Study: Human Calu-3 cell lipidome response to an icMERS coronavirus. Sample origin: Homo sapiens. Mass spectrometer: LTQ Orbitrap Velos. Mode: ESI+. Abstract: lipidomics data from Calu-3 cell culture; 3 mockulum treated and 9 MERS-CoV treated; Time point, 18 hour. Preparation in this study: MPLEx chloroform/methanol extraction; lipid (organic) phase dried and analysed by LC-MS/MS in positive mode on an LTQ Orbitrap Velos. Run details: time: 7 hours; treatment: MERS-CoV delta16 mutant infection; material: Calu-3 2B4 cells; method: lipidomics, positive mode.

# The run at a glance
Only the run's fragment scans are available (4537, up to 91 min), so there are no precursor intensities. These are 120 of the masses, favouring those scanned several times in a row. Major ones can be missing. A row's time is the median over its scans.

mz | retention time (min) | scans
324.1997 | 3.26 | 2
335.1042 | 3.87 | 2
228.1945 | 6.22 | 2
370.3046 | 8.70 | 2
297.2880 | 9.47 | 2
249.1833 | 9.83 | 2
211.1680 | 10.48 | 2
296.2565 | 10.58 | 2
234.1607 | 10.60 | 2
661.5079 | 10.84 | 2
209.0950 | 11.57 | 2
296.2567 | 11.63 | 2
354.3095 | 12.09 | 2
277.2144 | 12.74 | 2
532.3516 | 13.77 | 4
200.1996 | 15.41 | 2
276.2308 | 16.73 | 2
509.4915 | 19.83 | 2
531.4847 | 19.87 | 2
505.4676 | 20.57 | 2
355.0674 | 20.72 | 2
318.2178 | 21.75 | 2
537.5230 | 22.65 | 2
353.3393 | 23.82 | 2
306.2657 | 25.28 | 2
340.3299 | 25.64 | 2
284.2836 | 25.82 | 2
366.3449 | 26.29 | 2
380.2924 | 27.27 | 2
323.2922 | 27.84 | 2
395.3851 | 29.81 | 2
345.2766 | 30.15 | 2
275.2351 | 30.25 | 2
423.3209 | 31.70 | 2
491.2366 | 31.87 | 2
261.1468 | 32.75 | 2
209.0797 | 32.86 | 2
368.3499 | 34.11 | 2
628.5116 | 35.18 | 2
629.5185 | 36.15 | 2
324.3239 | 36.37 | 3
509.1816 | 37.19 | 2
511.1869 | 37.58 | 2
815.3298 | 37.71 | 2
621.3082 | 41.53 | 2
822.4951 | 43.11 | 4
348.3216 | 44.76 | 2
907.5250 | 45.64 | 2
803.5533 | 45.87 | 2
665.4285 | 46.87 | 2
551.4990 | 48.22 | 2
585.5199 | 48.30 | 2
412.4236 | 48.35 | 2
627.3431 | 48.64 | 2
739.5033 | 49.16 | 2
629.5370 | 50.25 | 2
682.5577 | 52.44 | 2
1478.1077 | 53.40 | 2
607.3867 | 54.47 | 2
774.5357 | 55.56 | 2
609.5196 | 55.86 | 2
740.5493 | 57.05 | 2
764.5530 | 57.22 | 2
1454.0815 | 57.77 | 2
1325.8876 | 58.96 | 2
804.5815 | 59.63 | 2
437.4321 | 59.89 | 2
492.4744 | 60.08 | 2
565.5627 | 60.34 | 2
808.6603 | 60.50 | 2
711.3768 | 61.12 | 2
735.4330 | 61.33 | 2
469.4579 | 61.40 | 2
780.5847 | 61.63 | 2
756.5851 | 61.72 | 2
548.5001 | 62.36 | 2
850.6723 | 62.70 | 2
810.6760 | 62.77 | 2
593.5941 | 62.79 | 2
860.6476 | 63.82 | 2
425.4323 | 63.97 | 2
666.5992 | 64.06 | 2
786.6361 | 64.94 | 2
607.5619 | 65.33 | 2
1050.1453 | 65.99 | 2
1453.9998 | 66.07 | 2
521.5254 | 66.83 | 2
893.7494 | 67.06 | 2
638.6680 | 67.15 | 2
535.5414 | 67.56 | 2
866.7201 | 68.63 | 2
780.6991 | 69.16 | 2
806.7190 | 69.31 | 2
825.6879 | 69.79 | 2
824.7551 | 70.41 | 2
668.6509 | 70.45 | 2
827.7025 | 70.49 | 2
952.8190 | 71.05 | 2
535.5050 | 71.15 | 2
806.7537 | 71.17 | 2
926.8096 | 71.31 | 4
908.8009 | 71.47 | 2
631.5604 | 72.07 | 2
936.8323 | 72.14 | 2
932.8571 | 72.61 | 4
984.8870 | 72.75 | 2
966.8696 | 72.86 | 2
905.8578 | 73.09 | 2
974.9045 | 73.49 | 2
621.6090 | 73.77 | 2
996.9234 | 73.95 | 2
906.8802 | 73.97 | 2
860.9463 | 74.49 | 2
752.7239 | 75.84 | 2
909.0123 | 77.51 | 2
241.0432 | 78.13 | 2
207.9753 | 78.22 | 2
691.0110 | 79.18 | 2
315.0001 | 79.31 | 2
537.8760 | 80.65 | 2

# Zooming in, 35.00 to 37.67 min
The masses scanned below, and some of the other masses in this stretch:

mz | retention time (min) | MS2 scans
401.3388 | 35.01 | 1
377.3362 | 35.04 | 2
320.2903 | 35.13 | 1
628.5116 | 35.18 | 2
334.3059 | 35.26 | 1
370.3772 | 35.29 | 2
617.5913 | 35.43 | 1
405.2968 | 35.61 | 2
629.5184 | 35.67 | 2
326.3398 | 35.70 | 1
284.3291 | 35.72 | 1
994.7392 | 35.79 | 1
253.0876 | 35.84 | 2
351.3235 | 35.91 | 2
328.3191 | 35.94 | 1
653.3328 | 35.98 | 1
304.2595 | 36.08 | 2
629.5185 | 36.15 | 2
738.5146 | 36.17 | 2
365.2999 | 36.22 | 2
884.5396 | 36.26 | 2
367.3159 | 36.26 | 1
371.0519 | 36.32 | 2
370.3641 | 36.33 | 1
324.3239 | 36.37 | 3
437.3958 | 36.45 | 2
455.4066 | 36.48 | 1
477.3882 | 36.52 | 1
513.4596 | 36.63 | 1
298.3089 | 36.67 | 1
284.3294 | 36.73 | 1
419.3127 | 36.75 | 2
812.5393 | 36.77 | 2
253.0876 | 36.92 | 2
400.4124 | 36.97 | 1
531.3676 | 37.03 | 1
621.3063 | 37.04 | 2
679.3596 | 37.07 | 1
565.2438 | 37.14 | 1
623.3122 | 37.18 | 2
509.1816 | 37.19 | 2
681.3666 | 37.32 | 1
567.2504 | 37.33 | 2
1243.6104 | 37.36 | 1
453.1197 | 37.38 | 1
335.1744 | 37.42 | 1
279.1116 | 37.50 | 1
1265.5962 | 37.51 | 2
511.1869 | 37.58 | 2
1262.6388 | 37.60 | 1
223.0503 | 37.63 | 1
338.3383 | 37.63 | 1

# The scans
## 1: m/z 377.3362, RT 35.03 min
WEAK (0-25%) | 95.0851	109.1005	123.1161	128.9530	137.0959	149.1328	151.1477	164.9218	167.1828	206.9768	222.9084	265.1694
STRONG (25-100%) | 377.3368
By mass alone: 151.1477 C11H19+, 137.0959 C9H13O+, 123.1161 C9H15+, 109.1005 C8H13+, 95.0851 C7H11+. Formula: undetermined. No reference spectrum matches.

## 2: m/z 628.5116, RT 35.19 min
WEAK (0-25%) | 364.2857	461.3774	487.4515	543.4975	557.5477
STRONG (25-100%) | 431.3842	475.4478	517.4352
Likely inorganic or metal-containing ion. A better scan would help confirm this. Estimated probability 0.76.

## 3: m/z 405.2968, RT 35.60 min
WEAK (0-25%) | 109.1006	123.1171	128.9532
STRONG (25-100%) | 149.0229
Ion formula probably C25H41O4+. Estimated probability 0.69.
Fragment ions:
- m/z 149.0229 C8H5O3+
- m/z 123.1171 C9H15+
- m/z 109.1006 C8H13+

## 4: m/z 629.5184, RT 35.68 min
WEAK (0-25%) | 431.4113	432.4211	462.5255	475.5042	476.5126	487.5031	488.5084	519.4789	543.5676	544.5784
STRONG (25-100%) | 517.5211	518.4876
Likely inorganic or metal-containing ion. Estimated probability 0.65.

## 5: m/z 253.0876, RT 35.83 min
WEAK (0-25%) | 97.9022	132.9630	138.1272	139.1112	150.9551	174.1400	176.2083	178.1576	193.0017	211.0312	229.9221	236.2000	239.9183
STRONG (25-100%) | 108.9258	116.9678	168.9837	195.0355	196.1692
By mass alone: 139.1112 C9H15O+. Formula: undetermined. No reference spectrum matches.

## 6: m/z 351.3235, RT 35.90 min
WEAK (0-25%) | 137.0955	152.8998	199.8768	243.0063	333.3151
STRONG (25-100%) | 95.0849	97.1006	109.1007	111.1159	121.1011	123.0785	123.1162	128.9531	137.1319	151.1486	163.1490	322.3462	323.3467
Ion formula probably C23H43O2+. This spectrum alone may not be enough to confirm it. Estimated probability 0.61.
Fragment ions:
- m/z 333.3151 C23H41O+ loss of H2O
- m/z 151.1486 C11H19+
- m/z 137.1319 C10H17+
- m/z 137.0955 C9H13O+
- m/z 123.1162 C9H15+
- m/z 121.1011 C9H13+
- m/z 111.1159 C8H15+
- m/z 109.1007 C8H13+
- m/z 97.1006 C7H13+
- m/z 95.0849 C7H11+

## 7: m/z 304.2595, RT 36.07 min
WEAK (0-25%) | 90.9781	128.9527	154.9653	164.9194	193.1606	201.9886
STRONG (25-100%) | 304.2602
Composition C18H35NNaO+; not identified further. Another ion of the same compound would help confirm this.

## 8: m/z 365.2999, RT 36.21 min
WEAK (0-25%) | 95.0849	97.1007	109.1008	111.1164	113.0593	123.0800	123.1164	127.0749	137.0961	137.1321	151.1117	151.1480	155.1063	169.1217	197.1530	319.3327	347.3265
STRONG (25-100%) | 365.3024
Ion formula probably C21H42NaO3+. Another ion of the same compound would help confirm this. Estimated probability 0.56.
Fragment ions:
- m/z 365.3024 C21H42NaO3+ precursor
- m/z 197.1530 C12H21O2+
- m/z 169.1217 C10H17O2+
- m/z 155.1063 C9H15O2+
- m/z 151.1480 C11H19+
- m/z 151.1117 C10H15O+
- m/z 137.1321 C10H17+
- m/z 137.0961 C9H13O+
- m/z 127.0749 C7H11O2+
- m/z 123.1164 C9H15+
- m/z 123.0800 C8H11O+
- m/z 113.0593 C6H9O2+
- m/z 111.1164 C8H15+
- m/z 109.1008 C8H13+
- m/z 97.1007 C7H13+
- m/z 95.0849 C7H11+

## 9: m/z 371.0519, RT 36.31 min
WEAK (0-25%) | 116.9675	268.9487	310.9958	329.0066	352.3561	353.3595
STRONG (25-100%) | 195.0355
Likely metal adduct ion. Estimated probability 0.78.

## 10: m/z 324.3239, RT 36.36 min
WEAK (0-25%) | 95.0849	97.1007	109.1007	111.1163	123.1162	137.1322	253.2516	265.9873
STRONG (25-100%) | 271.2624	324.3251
Composition C21H42NO+; not identified further. A better scan would help confirm this.

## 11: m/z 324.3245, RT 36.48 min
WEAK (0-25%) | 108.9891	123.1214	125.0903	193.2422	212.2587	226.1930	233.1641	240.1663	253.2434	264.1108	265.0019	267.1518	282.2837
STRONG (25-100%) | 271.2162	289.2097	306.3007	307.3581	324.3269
Ion formula probably C21H42NO+. A better scan would help confirm this. Much of the strong signal is not assigned to this ion.

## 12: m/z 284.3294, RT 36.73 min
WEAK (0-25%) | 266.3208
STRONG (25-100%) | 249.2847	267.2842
Ion formula probably C19H42N+. Much of the strong signal is not assigned to this ion.

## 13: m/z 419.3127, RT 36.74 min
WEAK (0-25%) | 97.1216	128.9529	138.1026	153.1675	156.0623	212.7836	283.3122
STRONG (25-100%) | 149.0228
C26H43O4+; most likely C26H42O4 as [M+H]+. No structure assigned. Estimated probability 0.78.
Fragment ions:
- m/z 149.0228 C8H5O3+
Chance of each structure for C26H42O4 [M+H]+:
- Diisononyl phthalate, CC(C)CCCCCCOC(=O)c1ccccc1C(=O)OCCCCCCC(C)C, p=0.18
- Octyl decyl phthalate, CCCCCCCCCCOC(=O)c1ccccc1C(=O)OCCCCCCCC, p=0.05
- Dinonyl phthalate, CCCCCCCCCOC(=O)c1ccccc1C(=O)OCCCCCCCCC, p=0.03
- something else, p=0.74

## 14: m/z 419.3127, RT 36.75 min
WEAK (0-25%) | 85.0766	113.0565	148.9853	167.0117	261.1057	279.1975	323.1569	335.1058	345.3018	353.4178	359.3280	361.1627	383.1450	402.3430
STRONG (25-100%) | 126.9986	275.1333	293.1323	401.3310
Composition C26H43O4+; not identified further. A better scan would help confirm this. Much of the strong signal is not assigned to this ion.

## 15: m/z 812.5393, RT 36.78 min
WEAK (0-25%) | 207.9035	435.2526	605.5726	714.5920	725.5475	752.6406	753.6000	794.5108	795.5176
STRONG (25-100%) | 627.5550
Probably PS 38:4, C44H78NO10P, as [M+H]+. A better scan would help confirm this. Estimated probability 0.74.
Fragment ions:
- m/z 795.5176 C44H76O10P+ loss of NH3
- m/z 725.5475 C42H78O7P+ loss of C2HNO3
- m/z 627.5550 C38H75O6+
- m/z 435.2526 C28H35O4+

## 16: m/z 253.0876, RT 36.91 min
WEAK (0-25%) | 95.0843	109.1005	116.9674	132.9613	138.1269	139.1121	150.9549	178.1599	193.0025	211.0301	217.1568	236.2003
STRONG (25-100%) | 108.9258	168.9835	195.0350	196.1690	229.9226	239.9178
By mass alone: 109.1005 C8H13+. Formula: undetermined. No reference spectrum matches.

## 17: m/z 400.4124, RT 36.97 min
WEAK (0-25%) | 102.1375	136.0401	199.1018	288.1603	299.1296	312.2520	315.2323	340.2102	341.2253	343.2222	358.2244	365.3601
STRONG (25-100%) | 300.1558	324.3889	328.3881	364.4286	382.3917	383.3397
Ion formula probably C25H54NO2+. A better scan would help confirm this.

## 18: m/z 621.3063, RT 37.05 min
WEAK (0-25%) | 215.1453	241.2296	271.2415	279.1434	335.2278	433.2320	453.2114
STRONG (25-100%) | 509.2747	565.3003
Composition C33H51O7P2+; not identified further. A better scan would help confirm this.

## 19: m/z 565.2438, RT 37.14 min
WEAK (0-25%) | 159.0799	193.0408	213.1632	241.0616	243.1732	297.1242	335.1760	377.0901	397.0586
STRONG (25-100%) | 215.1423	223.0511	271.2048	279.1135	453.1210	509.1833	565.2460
Ion formula probably C29H43O7P2+. Estimated probability 0.58.
Fragment ions:
- m/z 565.2460 C29H43O7P2+ precursor
- m/z 509.1833 C25H35O7P2+ loss of C4H8
- m/z 453.1210 C21H27O7P2+
- m/z 397.0586 C17H19O7P2+
- m/z 377.0901 C15H23O7P2+
- m/z 335.1760 C19H28O3P+
- m/z 297.1242 C15H22O4P+
- m/z 279.1135 C15H20O3P+
- m/z 271.2048 C19H27O+
- m/z 243.1732 C17H23O+
- m/z 241.0616 C11H14O4P+
- m/z 223.0511 C11H12O3P+
- m/z 215.1423 C15H19O+
- m/z 213.1632 C16H21+
- m/z 159.0799 C11H11O+

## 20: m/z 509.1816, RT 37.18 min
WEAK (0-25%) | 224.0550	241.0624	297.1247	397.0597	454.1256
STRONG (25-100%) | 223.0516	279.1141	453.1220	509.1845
Likely metal adduct ion. Estimated probability 0.66.

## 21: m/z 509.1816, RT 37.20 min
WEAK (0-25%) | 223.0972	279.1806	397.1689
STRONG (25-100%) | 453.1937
Ranked ion formulas (unconfirmed): C26H29N4O5S+ 0.14. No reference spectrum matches.

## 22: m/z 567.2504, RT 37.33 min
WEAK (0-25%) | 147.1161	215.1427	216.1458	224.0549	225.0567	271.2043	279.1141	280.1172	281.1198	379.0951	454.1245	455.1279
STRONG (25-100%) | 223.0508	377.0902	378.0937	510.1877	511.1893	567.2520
Neutral losses: C4H8 to 511.1893. By mass alone: 147.1161 C11H15+. Formula: undetermined. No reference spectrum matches.

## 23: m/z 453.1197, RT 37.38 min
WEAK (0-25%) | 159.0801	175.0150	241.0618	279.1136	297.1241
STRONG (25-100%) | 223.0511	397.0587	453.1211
Neutral losses: C4H8 to 397.0587. Ranked ion formulas (unconfirmed): C21H27O7P2+ 0.38. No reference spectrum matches.

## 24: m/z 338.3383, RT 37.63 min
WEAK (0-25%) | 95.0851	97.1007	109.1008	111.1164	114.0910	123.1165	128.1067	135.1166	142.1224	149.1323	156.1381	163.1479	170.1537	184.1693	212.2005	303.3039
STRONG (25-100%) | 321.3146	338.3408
Tentatively the lipid FA 22:1 amide (C22H43NO, [M+H]+). Estimated probability 0.51.
Fragment ions:
- m/z 338.3408 C22H44NO+ precursor
- m/z 321.3146 C22H41O+ loss of NH3
- m/z 303.3039 C22H39+ loss of H2O + NH3
- m/z 212.2005 C13H26NO+
- m/z 184.1693 C11H22NO+
- m/z 170.1537 C10H20NO+
- m/z 163.1479 C12H19+
- m/z 156.1381 C9H18NO+
- m/z 149.1323 C11H17+
- m/z 142.1224 C8H16NO+
- m/z 135.1166 C10H15+
- m/z 128.1067 C7H14NO+
- m/z 123.1165 C9H15+
- m/z 114.0910 C6H12NO+
- m/z 111.1164 C8H15+
- m/z 109.1008 C8H13+
- m/z 97.1007 C7H13+
- m/z 95.0851 C7H11+

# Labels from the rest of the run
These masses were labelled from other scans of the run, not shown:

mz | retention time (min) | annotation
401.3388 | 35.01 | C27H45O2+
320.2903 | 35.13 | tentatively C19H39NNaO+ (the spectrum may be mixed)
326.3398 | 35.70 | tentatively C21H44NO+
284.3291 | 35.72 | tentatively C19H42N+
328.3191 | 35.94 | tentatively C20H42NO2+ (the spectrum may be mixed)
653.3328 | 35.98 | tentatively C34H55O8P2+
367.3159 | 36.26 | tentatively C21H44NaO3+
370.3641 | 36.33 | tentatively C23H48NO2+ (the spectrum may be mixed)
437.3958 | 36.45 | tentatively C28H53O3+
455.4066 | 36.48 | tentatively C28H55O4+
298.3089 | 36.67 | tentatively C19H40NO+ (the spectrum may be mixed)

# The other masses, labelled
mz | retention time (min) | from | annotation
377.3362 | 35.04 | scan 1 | unassigned
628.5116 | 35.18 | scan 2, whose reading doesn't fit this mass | unassigned
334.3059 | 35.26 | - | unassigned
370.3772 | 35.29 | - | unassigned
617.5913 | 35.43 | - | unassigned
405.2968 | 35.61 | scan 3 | tentatively C25H41O4+
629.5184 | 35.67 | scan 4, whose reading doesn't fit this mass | unassigned
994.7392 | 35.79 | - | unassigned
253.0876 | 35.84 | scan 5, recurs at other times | unassigned (perhaps background, or a peak's tail)
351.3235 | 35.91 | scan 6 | tentatively C23H43O2+
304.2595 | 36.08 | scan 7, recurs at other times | probably C18H35NNaO+ (perhaps background, or a peak's tail)
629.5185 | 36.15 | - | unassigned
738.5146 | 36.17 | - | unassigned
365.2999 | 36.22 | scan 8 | tentatively C21H42NaO3+
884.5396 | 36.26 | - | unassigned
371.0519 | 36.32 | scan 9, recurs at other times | probably a metal adduct ion (perhaps background, or a peak's tail)
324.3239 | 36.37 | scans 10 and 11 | probably C21H42NO+
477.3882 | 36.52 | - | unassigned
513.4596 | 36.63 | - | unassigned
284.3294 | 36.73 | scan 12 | tentatively C19H42N+ (the spectrum may be mixed)
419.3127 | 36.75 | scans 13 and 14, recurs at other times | probably C26H42O4 [M+H]+ (perhaps background, or a peak's tail)
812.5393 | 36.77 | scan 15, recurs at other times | likely PS 38:4, C44H78NO10P [M+H]+ (perhaps background, or a peak's tail)
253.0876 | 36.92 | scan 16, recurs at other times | unassigned (perhaps background, or a peak's tail)
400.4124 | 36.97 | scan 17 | tentatively C25H54NO2+
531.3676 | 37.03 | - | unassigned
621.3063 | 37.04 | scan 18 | probably C33H51O7P2+
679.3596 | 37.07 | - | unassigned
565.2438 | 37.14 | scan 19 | tentatively C29H43O7P2+
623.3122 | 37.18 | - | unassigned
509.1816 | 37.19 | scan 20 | probably a metal adduct ion
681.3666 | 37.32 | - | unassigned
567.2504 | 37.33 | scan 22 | unassigned
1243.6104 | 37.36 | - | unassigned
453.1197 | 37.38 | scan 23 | unassigned
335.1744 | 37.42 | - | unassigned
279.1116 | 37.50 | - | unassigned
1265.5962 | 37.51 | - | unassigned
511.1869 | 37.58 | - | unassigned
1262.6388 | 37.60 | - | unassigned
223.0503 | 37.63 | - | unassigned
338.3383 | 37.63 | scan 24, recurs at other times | tentatively FA 22:1 amide, C22H43NO [M+H]+, usually a lab contaminant (perhaps background, or a peak's tail)